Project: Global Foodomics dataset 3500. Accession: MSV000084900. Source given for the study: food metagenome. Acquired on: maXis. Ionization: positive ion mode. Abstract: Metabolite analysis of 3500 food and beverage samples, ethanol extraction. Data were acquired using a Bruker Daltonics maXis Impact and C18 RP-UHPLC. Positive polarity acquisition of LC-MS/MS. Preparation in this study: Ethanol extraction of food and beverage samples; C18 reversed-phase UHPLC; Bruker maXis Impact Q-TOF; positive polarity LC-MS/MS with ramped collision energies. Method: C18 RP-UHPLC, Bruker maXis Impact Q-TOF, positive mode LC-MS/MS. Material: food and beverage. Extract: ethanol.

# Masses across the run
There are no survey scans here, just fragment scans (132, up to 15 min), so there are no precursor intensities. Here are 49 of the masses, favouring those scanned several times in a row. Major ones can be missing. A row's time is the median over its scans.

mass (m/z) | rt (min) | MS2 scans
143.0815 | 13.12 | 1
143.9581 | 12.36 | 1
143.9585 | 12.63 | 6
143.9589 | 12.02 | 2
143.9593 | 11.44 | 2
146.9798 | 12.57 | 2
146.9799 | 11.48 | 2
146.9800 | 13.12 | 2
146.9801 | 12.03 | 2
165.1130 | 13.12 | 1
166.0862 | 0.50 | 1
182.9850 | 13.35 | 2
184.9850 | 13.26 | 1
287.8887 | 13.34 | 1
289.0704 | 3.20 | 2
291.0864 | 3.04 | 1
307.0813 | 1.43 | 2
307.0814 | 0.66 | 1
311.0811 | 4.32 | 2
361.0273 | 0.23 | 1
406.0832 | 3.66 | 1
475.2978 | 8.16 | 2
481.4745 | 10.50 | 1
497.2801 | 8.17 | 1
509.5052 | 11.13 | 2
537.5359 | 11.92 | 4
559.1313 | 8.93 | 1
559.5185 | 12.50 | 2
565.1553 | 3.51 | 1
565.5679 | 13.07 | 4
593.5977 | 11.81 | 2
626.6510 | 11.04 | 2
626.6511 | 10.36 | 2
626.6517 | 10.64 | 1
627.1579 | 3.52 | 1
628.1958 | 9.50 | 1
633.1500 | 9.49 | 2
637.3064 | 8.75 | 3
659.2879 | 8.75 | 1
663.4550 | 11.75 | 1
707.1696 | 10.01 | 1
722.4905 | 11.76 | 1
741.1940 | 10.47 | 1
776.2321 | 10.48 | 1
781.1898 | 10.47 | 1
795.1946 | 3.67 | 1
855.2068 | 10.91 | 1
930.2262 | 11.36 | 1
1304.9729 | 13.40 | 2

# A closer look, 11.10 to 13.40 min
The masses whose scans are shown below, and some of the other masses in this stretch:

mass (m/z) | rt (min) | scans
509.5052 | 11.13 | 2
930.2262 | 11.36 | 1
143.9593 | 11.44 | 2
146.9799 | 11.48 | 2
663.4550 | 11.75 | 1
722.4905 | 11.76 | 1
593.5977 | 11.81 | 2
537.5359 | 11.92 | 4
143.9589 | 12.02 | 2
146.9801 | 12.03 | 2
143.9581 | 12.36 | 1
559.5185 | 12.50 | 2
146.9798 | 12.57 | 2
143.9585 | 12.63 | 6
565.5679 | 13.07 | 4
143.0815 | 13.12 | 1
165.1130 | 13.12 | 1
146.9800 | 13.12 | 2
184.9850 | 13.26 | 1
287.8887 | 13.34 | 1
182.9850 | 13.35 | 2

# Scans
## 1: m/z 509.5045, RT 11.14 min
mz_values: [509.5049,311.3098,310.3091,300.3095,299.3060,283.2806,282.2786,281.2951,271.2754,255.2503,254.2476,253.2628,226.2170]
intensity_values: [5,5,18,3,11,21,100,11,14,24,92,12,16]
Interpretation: [M+H]+ of C32H64N2O2; a weak lead is N-[2-(tetradecanoylamino)ethyl]hexadecanamide, CCCCCCCCCCCCCCCC(=O)NCCNC(=O)CCCCCCCCCCCCC or something close to it. Likely class: Fatty Acyls.
Peaks: 226.2170 C14H28NO+; 253.2628 C16H33N2+; 254.2476 C16H32NO+; 271.2754 C16H35N2O+; 281.2951 C18H37N2+; 282.2786 C18H36NO+; 299.3060 C18H39N2O+; 310.3091 C20H40NO+; 509.5049 C32H65N2O2+ (precursor)

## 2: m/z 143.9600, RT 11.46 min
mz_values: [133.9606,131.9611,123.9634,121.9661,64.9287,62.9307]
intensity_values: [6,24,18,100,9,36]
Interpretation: Likely inorganic or metal-containing ion.

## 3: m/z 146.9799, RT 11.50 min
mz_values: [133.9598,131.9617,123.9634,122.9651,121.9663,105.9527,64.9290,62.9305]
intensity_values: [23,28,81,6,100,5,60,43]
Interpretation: Likely inorganic or metal-containing ion.

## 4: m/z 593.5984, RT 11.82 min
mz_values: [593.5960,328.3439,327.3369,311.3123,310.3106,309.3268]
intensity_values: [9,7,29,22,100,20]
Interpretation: [M+H]+ of C38H76N2O2; probably CCCCCCCCCCCCCCCCCC(=O)NCCNC(=O)CCCCCCCCCCCCCCCCC or a near isomer.
Peaks: 309.3268 C20H41N2+; 310.3106 C20H40NO+; 327.3369 C20H43N2O+; 593.5960 C38H77N2O2+ (precursor)

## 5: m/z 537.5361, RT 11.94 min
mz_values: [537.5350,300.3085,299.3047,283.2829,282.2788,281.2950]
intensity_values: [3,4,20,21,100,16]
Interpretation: [M+H]+ of C34H68N2O2; a weak lead is N-[2-(hexadecanoylamino)ethyl]hexadecanamide, CCCCCCCCCCCCCCCC(=O)NCCNC(=O)CCCCCCCCCCCCCCC or something close to it.
Peaks: 281.2950 C18H37N2+; 282.2788 C18H36NO+; 299.3047 C18H39N2O+; 537.5350 C34H69N2O2+ (precursor)

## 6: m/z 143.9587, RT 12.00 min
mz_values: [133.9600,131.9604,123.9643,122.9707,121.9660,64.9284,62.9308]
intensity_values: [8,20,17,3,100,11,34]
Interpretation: Likely inorganic or metal-containing ion.

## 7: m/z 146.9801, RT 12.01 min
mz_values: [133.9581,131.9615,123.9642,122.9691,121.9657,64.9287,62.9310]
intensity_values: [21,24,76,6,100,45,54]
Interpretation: Likely inorganic or metal-containing ion.

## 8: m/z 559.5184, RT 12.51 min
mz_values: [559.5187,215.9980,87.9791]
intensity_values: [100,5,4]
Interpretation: Likely inorganic or metal-containing ion. This scan alone may not settle the call.

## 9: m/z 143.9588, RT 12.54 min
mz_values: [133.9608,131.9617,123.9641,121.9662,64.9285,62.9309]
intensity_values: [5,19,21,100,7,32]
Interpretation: Likely inorganic or metal-containing ion.

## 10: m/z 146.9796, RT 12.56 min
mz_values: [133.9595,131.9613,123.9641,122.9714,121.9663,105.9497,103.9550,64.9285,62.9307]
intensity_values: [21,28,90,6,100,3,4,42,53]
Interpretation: Likely inorganic or metal-containing ion.

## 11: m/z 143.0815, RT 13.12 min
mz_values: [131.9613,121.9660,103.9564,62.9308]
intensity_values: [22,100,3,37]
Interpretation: Ion formula probably C6H11N2O2+. Some main peaks are unassigned, so the spectrum may be mixed.

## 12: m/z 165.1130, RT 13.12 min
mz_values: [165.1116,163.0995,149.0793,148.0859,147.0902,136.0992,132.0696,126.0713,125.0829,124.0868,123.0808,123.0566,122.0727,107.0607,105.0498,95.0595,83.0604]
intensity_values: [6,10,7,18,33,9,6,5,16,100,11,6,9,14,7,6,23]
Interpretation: Ion formula probably C8H13N4+.
Peaks: 83.0604 C4H7N2+ (C4H6N2 lost); 95.0595 C5H7N2+ (C3H6N2 lost); 107.0607 C6H7N2+ (C2H6N2 lost); 124.0868 C6H10N3+ (C2H3N lost); 125.0829 C5H9N4+ (C3H4 lost); 148.0859 C8H10N3+ (NH3 lost); 165.1116 C8H13N4+ (precursor)

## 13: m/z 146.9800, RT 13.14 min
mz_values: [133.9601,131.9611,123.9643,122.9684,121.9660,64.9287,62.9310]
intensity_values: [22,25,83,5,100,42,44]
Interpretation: Likely inorganic or metal-containing ion.

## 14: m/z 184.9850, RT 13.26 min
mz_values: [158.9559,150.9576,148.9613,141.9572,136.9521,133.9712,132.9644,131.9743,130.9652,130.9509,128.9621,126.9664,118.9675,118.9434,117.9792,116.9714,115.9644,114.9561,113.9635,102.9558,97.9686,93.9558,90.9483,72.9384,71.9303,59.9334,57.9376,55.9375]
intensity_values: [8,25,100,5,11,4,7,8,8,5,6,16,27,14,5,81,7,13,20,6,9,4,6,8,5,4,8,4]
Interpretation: Likely inorganic or metal-containing ion.

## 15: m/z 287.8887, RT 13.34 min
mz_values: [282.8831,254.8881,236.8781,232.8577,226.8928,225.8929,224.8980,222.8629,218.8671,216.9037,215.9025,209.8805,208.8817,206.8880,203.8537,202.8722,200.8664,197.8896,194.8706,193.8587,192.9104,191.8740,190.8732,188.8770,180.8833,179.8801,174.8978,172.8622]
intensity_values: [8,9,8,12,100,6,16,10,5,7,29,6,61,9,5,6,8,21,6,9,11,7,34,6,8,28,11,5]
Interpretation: Likely inorganic or metal-containing ion.

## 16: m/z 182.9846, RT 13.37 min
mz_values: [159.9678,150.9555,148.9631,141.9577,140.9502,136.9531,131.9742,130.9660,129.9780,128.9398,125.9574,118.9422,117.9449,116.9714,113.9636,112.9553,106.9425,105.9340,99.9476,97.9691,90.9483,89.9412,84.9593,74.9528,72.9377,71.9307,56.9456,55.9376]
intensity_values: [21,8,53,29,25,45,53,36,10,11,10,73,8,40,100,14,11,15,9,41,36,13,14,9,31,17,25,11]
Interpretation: Likely inorganic or metal-containing ion.

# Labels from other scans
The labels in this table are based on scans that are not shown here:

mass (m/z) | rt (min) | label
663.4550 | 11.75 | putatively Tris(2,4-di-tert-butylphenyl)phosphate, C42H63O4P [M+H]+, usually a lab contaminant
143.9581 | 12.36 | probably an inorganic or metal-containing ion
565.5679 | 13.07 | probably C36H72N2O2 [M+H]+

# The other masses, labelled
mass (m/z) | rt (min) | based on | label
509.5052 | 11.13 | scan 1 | tentatively N-[2-(tetradecanoylamino)ethyl]hexadecanamide or an isomer, C32H64N2O2 [M+H]+, usually a lab contaminant
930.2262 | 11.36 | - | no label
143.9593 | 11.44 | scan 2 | probably an inorganic or metal-containing ion
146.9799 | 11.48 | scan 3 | probably an inorganic or metal-containing ion
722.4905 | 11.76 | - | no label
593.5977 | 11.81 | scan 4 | likely CCCCCCCCCCCCCCCCCC(=O)NCCNC(=O)CCCCCCCCCCCCCCCCC or an isomer, C38H76N2O2 [M+H]+, usually a lab contaminant
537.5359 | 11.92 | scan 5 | tentatively N-[2-(hexadecanoylamino)ethyl]hexadecanamide or an isomer, C34H68N2O2 [M+H]+, usually a lab contaminant
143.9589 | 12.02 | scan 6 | probably an inorganic or metal-containing ion
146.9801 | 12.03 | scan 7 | probably an inorganic or metal-containing ion
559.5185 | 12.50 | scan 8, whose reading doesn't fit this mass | no label
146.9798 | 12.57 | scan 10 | probably an inorganic or metal-containing ion
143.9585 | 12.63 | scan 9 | probably an inorganic or metal-containing ion
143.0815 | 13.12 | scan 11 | tentatively C6H11N2O2+ (the spectrum may be mixed)
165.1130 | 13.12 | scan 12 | tentatively C8H13N4+
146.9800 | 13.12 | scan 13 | probably an inorganic or metal-containing ion
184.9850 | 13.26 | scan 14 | probably an inorganic or metal-containing ion
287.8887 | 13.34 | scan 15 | probably an inorganic or metal-containing ion
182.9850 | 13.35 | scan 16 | probably an inorganic or metal-containing ion